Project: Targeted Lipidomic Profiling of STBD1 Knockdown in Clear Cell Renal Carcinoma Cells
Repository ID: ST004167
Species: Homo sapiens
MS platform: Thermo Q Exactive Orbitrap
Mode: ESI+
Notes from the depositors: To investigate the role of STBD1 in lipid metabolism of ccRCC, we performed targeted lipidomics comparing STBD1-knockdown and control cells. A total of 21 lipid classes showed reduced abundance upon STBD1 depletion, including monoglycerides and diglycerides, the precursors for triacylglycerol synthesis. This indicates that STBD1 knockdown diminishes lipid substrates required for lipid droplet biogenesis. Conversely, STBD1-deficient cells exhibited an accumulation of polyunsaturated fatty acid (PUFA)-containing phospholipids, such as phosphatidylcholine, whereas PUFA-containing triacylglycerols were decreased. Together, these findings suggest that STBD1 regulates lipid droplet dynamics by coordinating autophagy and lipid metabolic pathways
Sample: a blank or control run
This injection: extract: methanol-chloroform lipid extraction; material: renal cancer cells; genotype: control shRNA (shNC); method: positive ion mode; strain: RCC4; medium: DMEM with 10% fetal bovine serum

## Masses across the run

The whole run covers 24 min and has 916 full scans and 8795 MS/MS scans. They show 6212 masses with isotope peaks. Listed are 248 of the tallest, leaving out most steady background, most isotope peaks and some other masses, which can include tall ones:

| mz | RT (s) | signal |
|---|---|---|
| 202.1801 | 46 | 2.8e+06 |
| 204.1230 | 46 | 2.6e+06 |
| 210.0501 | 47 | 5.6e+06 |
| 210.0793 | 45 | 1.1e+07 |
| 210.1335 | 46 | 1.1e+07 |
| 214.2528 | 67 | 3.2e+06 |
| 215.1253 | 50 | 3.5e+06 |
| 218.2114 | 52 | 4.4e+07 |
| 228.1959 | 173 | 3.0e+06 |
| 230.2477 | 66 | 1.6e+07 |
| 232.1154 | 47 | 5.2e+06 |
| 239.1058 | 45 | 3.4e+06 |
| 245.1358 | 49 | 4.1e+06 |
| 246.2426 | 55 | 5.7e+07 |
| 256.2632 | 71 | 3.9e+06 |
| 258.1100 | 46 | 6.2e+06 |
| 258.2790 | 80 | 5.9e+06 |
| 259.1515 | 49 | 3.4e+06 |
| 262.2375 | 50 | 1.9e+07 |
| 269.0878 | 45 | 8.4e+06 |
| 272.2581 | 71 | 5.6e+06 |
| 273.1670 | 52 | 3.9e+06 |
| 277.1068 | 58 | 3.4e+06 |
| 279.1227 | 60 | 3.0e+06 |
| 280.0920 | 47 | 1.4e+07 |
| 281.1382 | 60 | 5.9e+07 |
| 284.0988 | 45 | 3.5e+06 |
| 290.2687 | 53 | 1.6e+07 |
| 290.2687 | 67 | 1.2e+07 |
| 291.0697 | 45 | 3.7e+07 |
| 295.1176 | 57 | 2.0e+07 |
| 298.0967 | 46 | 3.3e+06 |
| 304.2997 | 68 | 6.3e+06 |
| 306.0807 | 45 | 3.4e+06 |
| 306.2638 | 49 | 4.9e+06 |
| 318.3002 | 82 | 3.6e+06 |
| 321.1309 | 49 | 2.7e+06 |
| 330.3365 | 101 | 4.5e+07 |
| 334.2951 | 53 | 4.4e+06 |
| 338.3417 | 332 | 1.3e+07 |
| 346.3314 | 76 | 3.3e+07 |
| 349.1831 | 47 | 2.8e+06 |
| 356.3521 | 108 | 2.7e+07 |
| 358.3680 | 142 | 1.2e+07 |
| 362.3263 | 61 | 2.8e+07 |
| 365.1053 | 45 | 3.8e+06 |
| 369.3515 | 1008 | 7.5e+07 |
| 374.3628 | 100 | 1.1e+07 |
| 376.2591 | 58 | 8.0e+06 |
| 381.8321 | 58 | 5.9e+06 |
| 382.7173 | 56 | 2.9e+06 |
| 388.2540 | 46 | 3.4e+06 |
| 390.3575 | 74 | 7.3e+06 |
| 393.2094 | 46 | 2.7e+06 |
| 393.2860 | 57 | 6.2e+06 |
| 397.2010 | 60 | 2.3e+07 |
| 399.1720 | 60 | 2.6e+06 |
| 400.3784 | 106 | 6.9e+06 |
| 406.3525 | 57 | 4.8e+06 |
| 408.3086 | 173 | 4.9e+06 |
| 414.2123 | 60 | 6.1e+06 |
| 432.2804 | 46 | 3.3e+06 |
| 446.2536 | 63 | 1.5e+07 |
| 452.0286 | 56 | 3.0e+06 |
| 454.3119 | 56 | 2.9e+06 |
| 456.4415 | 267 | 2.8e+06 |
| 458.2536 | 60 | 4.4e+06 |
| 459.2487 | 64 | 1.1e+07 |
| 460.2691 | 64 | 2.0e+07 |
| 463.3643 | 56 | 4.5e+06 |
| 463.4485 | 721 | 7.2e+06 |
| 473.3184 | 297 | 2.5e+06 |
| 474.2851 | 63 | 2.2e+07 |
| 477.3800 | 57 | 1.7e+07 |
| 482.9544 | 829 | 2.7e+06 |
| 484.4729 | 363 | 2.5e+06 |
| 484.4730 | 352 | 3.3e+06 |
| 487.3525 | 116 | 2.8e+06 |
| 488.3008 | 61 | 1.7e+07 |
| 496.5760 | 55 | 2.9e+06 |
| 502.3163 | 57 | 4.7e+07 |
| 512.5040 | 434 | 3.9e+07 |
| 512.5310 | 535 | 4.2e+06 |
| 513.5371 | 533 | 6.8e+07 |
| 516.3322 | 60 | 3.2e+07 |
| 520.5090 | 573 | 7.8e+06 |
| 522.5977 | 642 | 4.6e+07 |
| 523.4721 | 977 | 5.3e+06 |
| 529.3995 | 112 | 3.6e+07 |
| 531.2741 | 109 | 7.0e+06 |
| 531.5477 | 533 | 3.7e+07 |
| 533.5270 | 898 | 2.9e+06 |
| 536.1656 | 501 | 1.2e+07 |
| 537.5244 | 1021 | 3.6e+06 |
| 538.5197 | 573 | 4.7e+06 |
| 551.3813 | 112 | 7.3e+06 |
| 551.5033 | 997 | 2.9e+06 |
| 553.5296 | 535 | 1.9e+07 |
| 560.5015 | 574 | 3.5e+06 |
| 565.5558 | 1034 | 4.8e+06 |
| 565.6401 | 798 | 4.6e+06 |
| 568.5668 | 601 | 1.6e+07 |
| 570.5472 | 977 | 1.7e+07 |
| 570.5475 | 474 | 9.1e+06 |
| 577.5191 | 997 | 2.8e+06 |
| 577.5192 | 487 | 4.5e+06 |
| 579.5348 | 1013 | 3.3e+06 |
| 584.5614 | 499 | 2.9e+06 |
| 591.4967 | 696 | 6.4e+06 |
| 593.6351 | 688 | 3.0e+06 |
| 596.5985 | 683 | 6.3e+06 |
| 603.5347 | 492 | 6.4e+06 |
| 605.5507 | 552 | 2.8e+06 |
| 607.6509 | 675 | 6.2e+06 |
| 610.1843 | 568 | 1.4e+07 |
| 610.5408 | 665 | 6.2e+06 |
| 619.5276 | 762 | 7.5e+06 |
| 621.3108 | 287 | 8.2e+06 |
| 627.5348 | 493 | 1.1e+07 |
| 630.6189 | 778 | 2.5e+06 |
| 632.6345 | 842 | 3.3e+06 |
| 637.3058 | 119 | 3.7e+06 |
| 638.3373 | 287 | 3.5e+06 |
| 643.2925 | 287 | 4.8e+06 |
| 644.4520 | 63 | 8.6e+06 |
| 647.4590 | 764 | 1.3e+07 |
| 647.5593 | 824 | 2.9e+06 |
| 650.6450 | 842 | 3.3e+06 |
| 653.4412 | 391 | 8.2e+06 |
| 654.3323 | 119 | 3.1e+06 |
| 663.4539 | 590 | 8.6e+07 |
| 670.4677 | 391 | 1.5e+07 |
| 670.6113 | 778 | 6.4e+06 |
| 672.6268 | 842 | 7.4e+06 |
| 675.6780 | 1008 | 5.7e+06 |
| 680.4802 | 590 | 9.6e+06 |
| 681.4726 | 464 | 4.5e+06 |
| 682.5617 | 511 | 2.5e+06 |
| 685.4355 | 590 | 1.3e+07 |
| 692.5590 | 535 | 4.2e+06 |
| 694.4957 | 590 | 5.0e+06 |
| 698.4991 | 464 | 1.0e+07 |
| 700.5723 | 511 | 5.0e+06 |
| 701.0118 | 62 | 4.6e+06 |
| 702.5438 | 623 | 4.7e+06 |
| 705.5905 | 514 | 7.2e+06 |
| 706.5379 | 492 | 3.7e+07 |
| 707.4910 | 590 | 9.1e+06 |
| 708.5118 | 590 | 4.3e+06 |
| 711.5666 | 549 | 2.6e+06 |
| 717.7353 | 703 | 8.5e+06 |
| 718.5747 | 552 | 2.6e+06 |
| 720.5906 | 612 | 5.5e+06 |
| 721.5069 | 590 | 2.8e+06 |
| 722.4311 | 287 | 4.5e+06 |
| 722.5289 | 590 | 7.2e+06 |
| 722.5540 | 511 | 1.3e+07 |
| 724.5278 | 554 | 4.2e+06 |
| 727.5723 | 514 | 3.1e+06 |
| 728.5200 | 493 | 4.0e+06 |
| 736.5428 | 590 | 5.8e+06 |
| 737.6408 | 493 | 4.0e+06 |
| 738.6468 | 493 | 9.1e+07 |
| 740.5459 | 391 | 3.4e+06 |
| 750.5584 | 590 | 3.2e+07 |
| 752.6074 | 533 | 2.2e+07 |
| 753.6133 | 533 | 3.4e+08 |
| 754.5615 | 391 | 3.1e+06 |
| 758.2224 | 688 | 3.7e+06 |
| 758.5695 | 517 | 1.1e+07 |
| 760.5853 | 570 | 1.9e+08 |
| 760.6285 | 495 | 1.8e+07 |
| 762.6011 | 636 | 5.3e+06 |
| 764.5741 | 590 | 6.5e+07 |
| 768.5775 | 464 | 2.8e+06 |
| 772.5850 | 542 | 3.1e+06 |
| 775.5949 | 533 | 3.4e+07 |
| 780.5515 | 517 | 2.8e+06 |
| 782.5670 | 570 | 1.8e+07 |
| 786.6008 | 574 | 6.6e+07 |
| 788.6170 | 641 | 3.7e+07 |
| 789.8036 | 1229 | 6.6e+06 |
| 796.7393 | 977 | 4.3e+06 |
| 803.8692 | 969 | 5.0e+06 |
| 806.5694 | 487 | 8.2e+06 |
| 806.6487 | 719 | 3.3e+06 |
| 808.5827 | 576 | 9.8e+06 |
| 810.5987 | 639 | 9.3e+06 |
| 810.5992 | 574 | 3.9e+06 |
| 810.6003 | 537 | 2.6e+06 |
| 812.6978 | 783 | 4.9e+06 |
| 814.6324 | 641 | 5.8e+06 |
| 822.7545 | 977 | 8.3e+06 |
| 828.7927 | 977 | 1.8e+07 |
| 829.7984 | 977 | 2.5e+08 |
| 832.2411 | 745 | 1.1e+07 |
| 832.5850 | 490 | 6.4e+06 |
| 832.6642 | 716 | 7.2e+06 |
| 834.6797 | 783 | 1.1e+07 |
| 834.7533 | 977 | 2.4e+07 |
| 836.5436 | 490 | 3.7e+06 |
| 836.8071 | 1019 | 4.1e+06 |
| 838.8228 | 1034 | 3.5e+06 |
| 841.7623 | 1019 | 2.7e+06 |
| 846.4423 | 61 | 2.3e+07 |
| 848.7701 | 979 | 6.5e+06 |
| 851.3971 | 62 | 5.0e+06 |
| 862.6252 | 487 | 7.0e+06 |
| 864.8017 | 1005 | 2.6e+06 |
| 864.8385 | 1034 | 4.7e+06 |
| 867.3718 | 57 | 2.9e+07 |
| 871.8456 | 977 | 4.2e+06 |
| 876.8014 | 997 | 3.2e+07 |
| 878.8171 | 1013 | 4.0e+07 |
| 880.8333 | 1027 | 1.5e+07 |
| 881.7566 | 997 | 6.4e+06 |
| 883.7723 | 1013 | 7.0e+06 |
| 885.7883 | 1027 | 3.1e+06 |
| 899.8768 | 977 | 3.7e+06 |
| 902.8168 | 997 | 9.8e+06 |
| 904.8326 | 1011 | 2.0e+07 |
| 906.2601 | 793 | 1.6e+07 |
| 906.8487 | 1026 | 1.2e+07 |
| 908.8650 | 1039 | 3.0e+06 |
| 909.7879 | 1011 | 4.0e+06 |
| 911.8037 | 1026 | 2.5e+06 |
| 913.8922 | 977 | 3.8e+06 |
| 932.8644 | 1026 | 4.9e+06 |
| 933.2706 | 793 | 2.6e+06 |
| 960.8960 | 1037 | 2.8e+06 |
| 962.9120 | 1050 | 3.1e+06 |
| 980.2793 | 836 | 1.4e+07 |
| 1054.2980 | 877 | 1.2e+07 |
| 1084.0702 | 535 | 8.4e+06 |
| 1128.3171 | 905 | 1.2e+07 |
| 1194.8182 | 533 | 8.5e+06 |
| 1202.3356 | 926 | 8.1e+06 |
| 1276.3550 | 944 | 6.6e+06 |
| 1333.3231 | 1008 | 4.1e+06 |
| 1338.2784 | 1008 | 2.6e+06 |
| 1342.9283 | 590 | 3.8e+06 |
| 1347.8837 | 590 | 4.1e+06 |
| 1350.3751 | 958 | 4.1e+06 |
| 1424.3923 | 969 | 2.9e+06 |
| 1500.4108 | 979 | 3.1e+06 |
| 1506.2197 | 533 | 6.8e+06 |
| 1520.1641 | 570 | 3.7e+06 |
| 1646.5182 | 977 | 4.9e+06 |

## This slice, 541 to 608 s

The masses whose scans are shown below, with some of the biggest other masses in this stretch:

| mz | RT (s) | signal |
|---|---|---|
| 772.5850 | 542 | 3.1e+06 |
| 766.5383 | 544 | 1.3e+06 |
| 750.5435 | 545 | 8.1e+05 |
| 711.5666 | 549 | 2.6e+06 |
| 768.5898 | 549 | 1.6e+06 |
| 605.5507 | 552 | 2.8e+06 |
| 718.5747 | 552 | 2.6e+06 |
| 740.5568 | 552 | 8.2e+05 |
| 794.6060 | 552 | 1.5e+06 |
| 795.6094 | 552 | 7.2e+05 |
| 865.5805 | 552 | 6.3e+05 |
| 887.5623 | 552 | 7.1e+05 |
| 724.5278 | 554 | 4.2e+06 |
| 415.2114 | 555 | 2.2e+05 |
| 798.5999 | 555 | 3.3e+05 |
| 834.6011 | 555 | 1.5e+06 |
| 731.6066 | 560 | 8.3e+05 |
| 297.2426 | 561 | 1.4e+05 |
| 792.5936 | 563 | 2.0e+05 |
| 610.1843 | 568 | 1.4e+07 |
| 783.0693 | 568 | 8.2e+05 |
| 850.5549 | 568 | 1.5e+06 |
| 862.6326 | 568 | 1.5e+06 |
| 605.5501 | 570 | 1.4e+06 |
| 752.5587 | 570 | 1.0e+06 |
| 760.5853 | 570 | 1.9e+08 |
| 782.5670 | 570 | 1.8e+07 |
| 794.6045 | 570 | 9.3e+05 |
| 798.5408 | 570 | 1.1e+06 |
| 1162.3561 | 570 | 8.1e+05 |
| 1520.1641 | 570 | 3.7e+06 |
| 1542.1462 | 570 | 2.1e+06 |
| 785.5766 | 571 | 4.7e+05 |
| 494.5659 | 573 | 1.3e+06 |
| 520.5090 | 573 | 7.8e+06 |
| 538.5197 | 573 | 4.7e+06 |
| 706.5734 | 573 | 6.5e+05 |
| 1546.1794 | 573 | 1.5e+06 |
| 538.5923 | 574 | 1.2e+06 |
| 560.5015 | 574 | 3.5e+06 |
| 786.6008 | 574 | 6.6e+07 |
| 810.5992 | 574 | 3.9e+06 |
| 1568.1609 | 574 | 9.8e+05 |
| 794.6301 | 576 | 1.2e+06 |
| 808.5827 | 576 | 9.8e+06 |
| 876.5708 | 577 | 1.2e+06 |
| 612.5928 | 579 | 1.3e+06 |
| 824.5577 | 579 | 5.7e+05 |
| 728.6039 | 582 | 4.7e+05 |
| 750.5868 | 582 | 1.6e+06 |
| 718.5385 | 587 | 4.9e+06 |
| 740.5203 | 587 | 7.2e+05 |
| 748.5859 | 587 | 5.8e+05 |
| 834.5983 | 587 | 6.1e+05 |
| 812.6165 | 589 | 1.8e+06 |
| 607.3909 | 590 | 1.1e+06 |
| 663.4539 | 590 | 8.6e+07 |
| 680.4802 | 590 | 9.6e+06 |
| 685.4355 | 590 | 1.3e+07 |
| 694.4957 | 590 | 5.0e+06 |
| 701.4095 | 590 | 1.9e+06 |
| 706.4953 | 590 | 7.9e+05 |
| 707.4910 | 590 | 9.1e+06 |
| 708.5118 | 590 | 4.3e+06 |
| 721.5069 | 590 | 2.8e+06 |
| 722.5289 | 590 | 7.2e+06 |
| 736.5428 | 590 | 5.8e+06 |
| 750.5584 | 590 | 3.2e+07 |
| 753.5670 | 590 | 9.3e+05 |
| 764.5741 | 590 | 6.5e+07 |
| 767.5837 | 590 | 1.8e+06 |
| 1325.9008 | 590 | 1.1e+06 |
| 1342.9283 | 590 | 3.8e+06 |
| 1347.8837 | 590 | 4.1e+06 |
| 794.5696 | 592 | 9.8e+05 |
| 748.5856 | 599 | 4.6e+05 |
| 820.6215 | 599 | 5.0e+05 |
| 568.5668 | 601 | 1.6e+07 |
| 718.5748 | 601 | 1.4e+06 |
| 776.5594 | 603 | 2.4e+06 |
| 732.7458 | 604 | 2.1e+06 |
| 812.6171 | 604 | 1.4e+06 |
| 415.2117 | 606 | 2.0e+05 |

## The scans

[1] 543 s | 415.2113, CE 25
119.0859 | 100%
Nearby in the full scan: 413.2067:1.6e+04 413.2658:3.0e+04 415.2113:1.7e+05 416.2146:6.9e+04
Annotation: Ion formula probably C24H31O6+. A better scan would help confirm this. Confidence 0.90.
Peak assignments: 119.0859 C9H11+
Structure candidates, most likely first: Schizandrin, COc1cc2c(c(OC)c1OC)-c1c(cc(OC)c(OC)c1OC)CC(C)(O)C(C)C2 as [M+H-H2O]+ 0.28 | Dimethyldibenzylidene sorbitol, Cc1ccc(C2OC3COC(c4ccc(C)c(C)c4)OC3C(C(O)CO)O2)cc1C as [M+H]+ 0.06 | CCc1ccc(C2OC3COC(c4ccc(CC)cc4)OC3C(C(O)CO)O2)cc1 as [M+H]+ 0.04 | none of these 0.62

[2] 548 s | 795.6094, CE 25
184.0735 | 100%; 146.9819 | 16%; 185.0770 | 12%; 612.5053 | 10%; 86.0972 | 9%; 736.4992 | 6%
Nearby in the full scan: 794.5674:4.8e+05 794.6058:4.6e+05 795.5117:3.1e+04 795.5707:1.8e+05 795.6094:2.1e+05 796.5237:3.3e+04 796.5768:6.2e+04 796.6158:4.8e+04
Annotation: Likely the lipid PC O-38:5 (C46H84NO7P, [M+H]+). What was isolated is the M+1 isotope of that ion. Confidence 0.90.

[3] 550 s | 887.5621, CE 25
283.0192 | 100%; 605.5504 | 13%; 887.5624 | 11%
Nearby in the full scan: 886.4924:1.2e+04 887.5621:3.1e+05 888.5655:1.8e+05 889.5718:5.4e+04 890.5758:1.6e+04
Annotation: Ion formula C45H85NaO13P+; adduct and structure open.

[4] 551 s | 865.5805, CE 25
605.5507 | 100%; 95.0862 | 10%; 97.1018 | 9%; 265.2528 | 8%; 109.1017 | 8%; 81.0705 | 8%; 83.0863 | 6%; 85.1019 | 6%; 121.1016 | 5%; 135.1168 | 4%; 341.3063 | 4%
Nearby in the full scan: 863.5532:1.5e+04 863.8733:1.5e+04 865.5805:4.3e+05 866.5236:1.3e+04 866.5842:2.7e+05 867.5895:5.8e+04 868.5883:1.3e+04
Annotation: Ion formula C45H86O13P+; adduct and structure open.

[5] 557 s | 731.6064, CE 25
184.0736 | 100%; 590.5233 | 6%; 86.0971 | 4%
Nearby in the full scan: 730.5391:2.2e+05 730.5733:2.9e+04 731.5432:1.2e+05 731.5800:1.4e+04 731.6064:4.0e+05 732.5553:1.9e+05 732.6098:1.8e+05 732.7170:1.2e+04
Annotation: Lipid: SM 36:1;O2 (C41H83N2O6P, [M+H]+). Only the total of carbons and double bonds is known.
Peak assignments: 184.0736 C5H15NO4P+ | 86.0971 C5H12N+

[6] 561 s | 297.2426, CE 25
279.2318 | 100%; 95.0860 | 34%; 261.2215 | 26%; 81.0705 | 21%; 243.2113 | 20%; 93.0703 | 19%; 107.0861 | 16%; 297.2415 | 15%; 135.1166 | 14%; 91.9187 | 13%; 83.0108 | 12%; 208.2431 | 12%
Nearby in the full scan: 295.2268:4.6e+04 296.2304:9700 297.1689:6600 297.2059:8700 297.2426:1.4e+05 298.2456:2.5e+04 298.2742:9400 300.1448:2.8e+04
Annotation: Ion formula C18H33O3+; adduct and structure open.

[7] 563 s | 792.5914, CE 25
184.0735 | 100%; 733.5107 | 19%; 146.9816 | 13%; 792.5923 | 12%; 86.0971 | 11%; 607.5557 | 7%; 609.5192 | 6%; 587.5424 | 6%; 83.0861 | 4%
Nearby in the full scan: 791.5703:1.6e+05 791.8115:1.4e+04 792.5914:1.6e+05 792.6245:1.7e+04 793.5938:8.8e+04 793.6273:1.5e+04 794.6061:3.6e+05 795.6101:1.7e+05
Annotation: Ion formula probably C44H84NNaO7P+. Confidence 0.76. Likely class: Glycerophospholipids.
Peak assignments: 792.5923 C44H84NNaO7P+ (precursor) | 146.9816 C2H5NaO4P+ | 86.0971 C5H12N+ | 83.0861 C6H11+

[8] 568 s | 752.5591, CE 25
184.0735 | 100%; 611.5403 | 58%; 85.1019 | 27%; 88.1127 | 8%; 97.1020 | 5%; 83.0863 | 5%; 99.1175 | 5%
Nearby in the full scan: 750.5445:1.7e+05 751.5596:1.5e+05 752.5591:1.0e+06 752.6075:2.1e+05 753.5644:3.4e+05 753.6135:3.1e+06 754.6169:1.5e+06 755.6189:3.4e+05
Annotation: Ion formula C43H79NO7P+; adduct and structure open. Confidence 0.99. Likely class: Glycerophospholipids.
Peak assignments: 184.0735 C5H15NO4P+ | 99.1175 C7H15+ | 97.1020 C7H13+ | 88.1127 C5H14N+ | 85.1019 C6H13+ | 83.0863 C6H11+

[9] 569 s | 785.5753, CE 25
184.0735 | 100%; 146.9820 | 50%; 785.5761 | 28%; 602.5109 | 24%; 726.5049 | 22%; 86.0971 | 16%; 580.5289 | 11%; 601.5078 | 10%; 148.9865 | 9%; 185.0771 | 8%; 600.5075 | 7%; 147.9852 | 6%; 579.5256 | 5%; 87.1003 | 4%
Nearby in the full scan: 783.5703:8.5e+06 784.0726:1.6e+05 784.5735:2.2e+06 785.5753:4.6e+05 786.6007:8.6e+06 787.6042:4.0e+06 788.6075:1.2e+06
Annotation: Mass differences fit C3H9N to 726.5049. Small ions: 86.0971 C5H12N+. No confident formula. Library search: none.

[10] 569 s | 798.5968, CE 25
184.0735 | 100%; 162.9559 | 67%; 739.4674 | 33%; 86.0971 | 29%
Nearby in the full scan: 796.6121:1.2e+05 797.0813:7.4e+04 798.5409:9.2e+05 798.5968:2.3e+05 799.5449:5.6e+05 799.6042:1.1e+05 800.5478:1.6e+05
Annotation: Likely formula C45H84NO8P ([M+H]+, ion C45H85NO8P+). Confidence 1.00. Likely class: Glycerophospholipids.
Peak assignments: 184.0735 C5H15NO4P+ | 86.0971 C5H12N+

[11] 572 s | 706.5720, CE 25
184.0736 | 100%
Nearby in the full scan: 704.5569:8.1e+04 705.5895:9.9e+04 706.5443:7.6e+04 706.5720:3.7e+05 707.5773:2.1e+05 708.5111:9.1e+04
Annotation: Lipid: PC O-31:0 (C39H80NO7P, [M+H]+).
Peak assignments: 184.0736 C5H15NO4P+

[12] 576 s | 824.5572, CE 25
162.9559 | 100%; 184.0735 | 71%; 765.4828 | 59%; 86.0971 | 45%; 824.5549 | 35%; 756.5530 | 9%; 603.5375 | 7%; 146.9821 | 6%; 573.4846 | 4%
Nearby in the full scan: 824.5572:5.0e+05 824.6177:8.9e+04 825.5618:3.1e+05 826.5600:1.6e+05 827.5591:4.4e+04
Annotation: Lipid PC 36:2 (C44H84NO8P, [M+K]+); chains and positions are not fixed. This ion alone may not settle the call. Confidence 0.90.
Peak assignments: 824.5549 C44H84KNO8P+ (precursor) | 603.5375 C39H71O4+ | 162.9559 C2H5KO4P+ | 86.0971 C5H12N+

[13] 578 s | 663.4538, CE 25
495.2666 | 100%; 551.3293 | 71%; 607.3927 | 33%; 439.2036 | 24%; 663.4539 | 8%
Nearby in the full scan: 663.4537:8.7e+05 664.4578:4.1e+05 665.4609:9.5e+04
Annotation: Putatively Tris(2,4-di-tert-butylphenyl)phosphate (C42H63O4P, [M+H]+): CC(C)(C)c1ccc(OP(=O)(Oc2ccc(C(C)(C)C)cc2C(C)(C)C)Oc2ccc(C(C)(C)C)cc2C(C)(C)C)c(C(C)(C)C)c1. (Organic acids and derivatives / Organic phosphoric acids and derivatives).
Peak assignments: 663.4539 C42H64O4P+ (precursor) | 607.3927 C38H56O4P+ (loss of C4H8) | 551.3293 C34H48O4P+ | 495.2666 C30H40O4P+

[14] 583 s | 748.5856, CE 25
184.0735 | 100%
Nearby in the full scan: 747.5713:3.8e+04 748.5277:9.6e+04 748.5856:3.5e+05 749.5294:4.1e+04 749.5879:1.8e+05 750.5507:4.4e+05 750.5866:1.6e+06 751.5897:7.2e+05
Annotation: Level 3: PC 33:0 | C41H82NO8P | [M+H]+.
Peak assignments: 184.0735 C5H15NO4P+

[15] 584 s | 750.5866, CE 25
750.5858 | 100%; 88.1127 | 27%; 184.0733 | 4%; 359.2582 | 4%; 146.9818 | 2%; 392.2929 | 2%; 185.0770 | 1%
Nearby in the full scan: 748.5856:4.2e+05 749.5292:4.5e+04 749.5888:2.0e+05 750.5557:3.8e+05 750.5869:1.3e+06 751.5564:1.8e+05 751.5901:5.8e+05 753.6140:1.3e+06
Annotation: Tentatively the lipid HexCer 36:1;O2 (C42H81NO8, [M+Na]+). This ion alone may not settle the call. Confidence 0.66.
Peak assignments: 750.5858 C42H81NNaO8+ (precursor) | 359.2582 C21H36NaO3+ | 88.1127 C5H14N+

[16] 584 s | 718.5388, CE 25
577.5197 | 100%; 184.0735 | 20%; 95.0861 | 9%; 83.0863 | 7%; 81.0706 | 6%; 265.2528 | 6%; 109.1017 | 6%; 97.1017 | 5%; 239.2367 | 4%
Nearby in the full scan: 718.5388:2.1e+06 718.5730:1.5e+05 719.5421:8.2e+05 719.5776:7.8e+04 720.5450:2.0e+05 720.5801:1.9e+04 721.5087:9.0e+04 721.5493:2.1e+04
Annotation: Ion formula C39H77NO8P+; adduct and structure open.

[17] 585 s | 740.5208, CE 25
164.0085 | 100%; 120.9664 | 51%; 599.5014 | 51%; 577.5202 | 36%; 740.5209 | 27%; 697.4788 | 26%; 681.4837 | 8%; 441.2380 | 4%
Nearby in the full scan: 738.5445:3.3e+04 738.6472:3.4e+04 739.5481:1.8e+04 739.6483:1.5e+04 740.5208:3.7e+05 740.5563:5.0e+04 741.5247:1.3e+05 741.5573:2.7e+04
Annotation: Likely formula C39H76NO8P ([M+Na]+, ion C39H76NNaO8P+). Confidence 0.87. Likely class: Glycerophospholipids.
Peak assignments: 740.5209 C39H76NNaO8P+ (precursor) | 164.0085 C2H8NNaO4P+

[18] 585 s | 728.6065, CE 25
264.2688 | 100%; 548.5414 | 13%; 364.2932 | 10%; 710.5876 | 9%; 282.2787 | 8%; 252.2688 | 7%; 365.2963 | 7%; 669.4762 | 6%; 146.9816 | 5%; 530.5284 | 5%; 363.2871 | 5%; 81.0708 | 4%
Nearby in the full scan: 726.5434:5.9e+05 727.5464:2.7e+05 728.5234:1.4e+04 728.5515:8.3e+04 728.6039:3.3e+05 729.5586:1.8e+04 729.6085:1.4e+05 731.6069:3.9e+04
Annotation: Elutes with scan 15, and the two masses fit one molecule, C42H81NO8, as [M+Na]+ there and [M+H]+ here. The fragments point to hexosylceramide: HexCer 18:1;O2/18:0, C42H81NO8, [M+H]+. Double-bond positions are not determined.
Peak assignments: 548.5414 C36H70NO2+ | 81.0708 C6H9+

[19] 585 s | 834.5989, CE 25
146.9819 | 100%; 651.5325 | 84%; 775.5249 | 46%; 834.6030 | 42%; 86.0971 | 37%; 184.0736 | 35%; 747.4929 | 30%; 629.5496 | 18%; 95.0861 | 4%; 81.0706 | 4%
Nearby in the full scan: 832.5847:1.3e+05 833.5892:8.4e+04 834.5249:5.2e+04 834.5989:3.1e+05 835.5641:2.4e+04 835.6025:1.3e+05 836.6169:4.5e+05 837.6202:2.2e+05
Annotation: Likely formula C46H86NO8P ([M+Na]+, ion C46H86NNaO8P+). Confidence 0.80. Likely class: Glycerophospholipids.
Peak assignments: 834.6030 C46H86NNaO8P+ (precursor) | 629.5496 C39H74NaO4+ | 146.9819 C2H5NaO4P+ | 95.0861 C7H11+ | 86.0971 C5H12N+ | 81.0706 C6H9+

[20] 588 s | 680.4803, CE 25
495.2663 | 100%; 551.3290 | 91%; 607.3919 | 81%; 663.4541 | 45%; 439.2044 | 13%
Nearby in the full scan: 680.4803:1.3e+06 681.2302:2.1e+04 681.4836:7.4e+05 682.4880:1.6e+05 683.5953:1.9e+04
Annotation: Appears at about the same time as scan 13, and the two masses fit one molecule, C42H63O4P, as [M+H]+ there and [M+NH4]+ here. That would make the ion C42H67NO4P+.

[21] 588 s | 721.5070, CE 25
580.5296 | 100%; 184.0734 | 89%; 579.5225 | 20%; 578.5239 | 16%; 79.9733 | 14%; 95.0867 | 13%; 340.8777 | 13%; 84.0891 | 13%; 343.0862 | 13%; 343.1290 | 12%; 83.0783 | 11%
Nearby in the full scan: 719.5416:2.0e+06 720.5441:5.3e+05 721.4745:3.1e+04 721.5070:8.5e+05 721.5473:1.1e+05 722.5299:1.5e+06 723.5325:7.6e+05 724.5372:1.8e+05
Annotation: Ion formula probably C44H70N2O4P+. This ion alone may not settle the call.

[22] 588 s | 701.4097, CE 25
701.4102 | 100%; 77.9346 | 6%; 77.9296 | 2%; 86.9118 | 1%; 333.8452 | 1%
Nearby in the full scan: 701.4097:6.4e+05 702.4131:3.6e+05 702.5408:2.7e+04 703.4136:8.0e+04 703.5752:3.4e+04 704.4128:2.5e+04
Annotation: Elutes with scan 13, and the two masses fit one molecule, C42H63O4P, as [M+H]+ there and [M+K]+ here. So this ion is probably C42H63KO4P+.

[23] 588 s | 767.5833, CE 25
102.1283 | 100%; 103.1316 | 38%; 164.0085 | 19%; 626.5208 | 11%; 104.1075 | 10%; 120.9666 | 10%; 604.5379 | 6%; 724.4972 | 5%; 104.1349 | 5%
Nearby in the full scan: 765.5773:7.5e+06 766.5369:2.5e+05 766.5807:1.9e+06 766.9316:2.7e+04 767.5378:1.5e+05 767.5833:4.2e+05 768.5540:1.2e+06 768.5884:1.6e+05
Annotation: Small ions: 104.1075 C5H14NO+, 102.1283 C6H16N+. No confident formula. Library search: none.

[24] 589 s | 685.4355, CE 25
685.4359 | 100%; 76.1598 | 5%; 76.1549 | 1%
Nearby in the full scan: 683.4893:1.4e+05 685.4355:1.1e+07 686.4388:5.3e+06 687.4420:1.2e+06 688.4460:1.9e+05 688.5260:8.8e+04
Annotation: Elutes with scan 13, and together they fit one molecule, C42H63O4P, as [M+H]+ there and [M+Na]+ here. The ion is then C42H63NaO4P+.

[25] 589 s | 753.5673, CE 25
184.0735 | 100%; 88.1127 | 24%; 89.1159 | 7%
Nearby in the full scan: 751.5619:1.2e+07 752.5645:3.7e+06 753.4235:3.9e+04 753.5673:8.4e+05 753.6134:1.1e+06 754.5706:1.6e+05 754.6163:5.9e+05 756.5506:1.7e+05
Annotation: Small ions: 88.1127 C5H14N+. Tentative formulas, best first: C39H83N2O7P2+ 0.14. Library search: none. The spectrum may be mixed.

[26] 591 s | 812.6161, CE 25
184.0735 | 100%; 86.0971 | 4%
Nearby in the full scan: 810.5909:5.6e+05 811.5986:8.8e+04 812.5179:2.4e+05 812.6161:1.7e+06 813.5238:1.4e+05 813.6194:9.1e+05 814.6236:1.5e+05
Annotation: Elutes with scan 19, and the two masses fit one molecule, C46H86NO8P, as [M+Na]+ there and [M+H]+ here. Lipid PC 38:3 (C46H86NO8P, [M+H]+); chains and positions are not fixed. Confidence 0.96.
Peak assignments: 184.0735 C5H15NO4P+ | 86.0971 C5H12N+

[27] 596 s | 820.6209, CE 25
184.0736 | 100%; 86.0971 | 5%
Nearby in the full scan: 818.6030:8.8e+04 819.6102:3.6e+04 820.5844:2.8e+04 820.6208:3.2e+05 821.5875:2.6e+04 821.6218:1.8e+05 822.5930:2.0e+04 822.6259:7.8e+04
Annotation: Likely formula C48H86NO7P ([M+H]+, ion C48H87NO7P+). Confidence 0.91.
Peak assignments: 184.0736 C5H15NO4P+ | 86.0971 C5H12N+

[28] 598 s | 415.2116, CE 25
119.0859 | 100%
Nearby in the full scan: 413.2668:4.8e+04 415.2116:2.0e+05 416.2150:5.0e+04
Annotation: Ion formula C24H31O6+; adduct and structure open. Confidence 0.92.
Peak assignments: 119.0859 C9H11+

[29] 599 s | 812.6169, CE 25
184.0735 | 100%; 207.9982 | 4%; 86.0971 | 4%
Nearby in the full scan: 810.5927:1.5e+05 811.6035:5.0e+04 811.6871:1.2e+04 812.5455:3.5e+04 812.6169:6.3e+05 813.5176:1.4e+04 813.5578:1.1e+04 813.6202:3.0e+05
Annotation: Lipid PC 38:3 (C46H86NO8P, [M+H]+); chains and positions are not fixed. Confidence 0.98.
Peak assignments: 184.0735 C5H15NO4P+ | 86.0971 C5H12N+

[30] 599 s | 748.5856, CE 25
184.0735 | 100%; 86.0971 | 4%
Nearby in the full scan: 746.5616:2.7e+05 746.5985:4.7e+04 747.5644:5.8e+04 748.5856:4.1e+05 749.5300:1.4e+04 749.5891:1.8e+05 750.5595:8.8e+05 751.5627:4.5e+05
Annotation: Likely formula C41H82NO8P ([M+H]+, ion C41H83NO8P+). Confidence 0.99. Likely class: Glycerophospholipids.
Peak assignments: 184.0735 C5H15NO4P+ | 86.0971 C5H12N+

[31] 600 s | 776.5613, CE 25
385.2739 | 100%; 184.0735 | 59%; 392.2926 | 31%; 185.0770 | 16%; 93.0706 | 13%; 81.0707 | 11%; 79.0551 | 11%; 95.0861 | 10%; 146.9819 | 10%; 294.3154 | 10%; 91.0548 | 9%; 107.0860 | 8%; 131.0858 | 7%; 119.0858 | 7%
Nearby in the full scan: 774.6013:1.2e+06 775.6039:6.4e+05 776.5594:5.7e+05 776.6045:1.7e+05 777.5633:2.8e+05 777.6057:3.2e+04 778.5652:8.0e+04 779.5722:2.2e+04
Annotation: Ion formula C45H79NO7P+; adduct and structure open. Confidence 0.99. Likely class: Glycerophospholipids.
Peak assignments: 385.2739 C18H42O6P+ | 184.0735 C5H15NO4P+ | 131.0858 C10H11+ | 119.0858 C9H11+ | 107.0860 C8H11+ | 95.0861 C7H11+ | 93.0706 C7H9+ | 91.0548 C7H7+ | 81.0707 C6H9+ | 79.0551 C6H7+

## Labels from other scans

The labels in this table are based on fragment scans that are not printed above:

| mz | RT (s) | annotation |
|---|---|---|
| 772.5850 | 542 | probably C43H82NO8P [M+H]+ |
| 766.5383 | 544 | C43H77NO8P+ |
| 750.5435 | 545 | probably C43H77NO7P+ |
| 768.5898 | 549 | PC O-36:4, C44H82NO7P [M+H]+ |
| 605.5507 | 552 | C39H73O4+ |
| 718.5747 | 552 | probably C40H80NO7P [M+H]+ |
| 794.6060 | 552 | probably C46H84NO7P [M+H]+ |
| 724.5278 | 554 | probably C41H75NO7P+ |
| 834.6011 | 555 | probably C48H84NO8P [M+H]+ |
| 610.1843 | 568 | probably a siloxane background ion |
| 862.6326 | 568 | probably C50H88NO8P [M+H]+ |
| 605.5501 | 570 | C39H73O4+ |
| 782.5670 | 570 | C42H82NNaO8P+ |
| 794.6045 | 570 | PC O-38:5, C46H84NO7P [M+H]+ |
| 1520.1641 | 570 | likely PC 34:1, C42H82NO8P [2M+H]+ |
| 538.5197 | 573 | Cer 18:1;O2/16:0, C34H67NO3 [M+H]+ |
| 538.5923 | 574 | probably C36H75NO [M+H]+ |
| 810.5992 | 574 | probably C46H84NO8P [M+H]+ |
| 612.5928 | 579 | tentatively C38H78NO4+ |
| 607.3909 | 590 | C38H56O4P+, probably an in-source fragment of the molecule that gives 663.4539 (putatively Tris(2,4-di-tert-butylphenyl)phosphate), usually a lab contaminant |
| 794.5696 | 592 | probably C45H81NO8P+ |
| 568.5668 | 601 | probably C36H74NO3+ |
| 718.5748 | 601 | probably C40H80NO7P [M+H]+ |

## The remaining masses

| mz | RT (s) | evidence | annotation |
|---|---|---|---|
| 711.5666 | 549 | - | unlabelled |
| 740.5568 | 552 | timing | probably [M+Na]+ of the molecule that gives 718.5747 (C40H80NO7P) |
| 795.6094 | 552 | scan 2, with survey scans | probably an isotope peak of 794.6060 |
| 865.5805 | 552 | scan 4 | probably C45H86O13P+ |
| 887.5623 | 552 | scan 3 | probably C45H85NaO13P+ |
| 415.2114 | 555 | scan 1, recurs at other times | tentatively C24H31O6+ (perhaps background, or a peak's tail) |
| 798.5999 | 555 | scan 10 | probably C45H84NO8P [M+H]+ |
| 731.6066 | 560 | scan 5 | SM 36:1;O2, C41H83N2O6P [M+H]+ |
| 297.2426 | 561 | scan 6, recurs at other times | probably C18H33O3+ (perhaps background, or a peak's tail) |
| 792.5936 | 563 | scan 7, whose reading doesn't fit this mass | unlabelled |
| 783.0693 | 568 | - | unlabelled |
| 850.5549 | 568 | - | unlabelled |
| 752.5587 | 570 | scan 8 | C43H79NO7P+ |
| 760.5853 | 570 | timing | probably [M+H]+ of the molecule that gives 1520.1641 (likely PC 34:1) |
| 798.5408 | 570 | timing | probably [M+K]+ of the molecule that gives 1520.1641 (likely PC 34:1) |
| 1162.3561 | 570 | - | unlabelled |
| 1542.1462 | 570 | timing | probably [2M+Na]+ of the molecule that gives 1520.1641 (likely PC 34:1) |
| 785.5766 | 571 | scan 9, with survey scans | probably an isotope peak of 782.5670 |
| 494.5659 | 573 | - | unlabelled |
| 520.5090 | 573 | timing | probably [M+H-H2O]+ of the molecule that gives 538.5197 (Cer 18:1;O2/16:0) |
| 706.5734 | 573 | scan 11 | PC O-31:0, C39H80NO7P [M+H]+ |
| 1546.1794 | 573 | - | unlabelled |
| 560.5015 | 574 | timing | probably [M+Na]+ of the molecule that gives 538.5197 (Cer 18:1;O2/16:0) |
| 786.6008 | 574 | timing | probably [M+H]+ of the molecule that gives 824.5577 (likely PC 36:2) |
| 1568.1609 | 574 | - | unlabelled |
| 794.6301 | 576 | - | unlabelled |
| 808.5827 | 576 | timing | probably [M+Na]+ of the molecule that gives 824.5577 (likely PC 36:2) |
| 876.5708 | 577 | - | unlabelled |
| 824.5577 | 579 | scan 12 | likely PC 36:2, C44H84NO8P [M+K]+ |
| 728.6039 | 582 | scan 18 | HexCer 18:1;O2/18:0, C42H81NO8 [M+H]+ |
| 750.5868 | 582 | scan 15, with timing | probably [M+Na]+ of the molecule that gives 728.6039 (HexCer 18:1;O2/18:0) |
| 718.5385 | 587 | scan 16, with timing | probably [M+H]+ of the molecule that gives 740.5203 (C39H76NO8P) |
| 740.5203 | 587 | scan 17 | probably C39H76NO8P [M+Na]+ |
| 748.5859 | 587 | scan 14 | PC 33:0, C41H82NO8P [M+H]+ |
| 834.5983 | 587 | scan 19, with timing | probably [M+Na]+ of the molecule that gives 812.6165 (PC 38:3) |
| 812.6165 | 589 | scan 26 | PC 38:3, C46H86NO8P [M+H]+ |
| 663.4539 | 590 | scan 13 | putatively Tris(2,4-di-tert-butylphenyl)phosphate, C42H63O4P [M+H]+, usually a lab contaminant |
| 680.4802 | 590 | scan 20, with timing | probably [M+NH4]+ of the molecule that gives 663.4539 (putatively Tris(2,4-di-tert-butylphenyl)phosphate), usually a lab contaminant |
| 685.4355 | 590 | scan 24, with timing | probably [M+Na]+ of the molecule that gives 663.4539 (putatively Tris(2,4-di-tert-butylphenyl)phosphate), usually a lab contaminant |
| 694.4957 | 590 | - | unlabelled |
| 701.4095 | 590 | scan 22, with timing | probably [M+K]+ of the molecule that gives 663.4539 (putatively Tris(2,4-di-tert-butylphenyl)phosphate), usually a lab contaminant |
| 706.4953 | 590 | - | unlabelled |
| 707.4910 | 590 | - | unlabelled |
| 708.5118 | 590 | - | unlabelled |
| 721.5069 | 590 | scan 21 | tentatively C44H70N2O4P+ |
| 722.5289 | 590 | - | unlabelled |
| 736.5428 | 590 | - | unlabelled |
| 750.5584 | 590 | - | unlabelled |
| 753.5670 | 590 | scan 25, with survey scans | probably an isotope peak of 750.5584 |
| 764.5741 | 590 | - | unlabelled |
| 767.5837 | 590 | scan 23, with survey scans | probably an isotope peak of 764.5741 |
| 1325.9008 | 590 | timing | probably [2M+H]+ of the molecule that gives 663.4539 (putatively Tris(2,4-di-tert-butylphenyl)phosphate), usually a lab contaminant |
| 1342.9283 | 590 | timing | probably [2M+NH4]+ of the molecule that gives 663.4539 (putatively Tris(2,4-di-tert-butylphenyl)phosphate), usually a lab contaminant |
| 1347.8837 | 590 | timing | probably [2M+Na]+ of the molecule that gives 663.4539 (putatively Tris(2,4-di-tert-butylphenyl)phosphate), usually a lab contaminant |
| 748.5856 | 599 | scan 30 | probably C41H82NO8P [M+H]+ |
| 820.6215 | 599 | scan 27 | probably C48H86NO7P [M+H]+ |
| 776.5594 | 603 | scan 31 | C45H79NO7P+ |
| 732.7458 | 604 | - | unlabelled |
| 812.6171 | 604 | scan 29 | PC 38:3, C46H86NO8P [M+H]+ |
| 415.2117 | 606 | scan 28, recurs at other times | C24H31O6+ (perhaps background, or a peak's tail) |

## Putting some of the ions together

- At 552 s, 2 masses probably come from one molecule, C40H80NO7P: 718.5747 [M+H]+ and 740.5568 [M+Na]+.
- At 570 s, 4 masses probably come from one molecule, likely PC 34:1 (C42H82NO8P): 1520.1641 [2M+H]+, 760.5853 [M+H]+, 798.5408 [M+K]+ and 1542.1462 [2M+Na]+.
- At 573 s, 3 masses probably come from one molecule, Cer 18:1;O2/16:0 (C34H67NO3): 538.5197 [M+H]+, 560.5015 [M+Na]+ and 520.5090 [M+H-H2O]+.
- At 579 s, 3 masses probably come from one molecule, likely PC 36:2 (C44H84NO8P): 824.5577 [M+K]+, 786.6008 [M+H]+ and 808.5827 [M+Na]+.
- At 582 s, 2 masses probably come from one molecule, HexCer 18:1;O2/18:0 (C42H81NO8): 728.6039 [M+H]+ and 750.5868 [M+Na]+.
- At 587 s, 2 masses probably come from one molecule, C39H76NO8P: 740.5203 [M+Na]+ and 718.5385 [M+H]+.
- At 589 s, 2 masses probably come from one molecule, PC 38:3 (C46H86NO8P): 812.6165 [M+H]+ and 834.5983 [M+Na]+.
- At 590 s, 8 masses probably come from one molecule, putatively Tris(2,4-di-tert-butylphenyl)phosphate (C42H63O4P), usually a lab contaminant: 663.4539 [M+H]+, 685.4355 [M+Na]+, 680.4802 [M+NH4]+, 701.4095 [M+K]+, 1325.9008 [2M+H]+, 1347.8837 [2M+Na]+, 1342.9283 [2M+NH4]+ and 607.3909 fragment.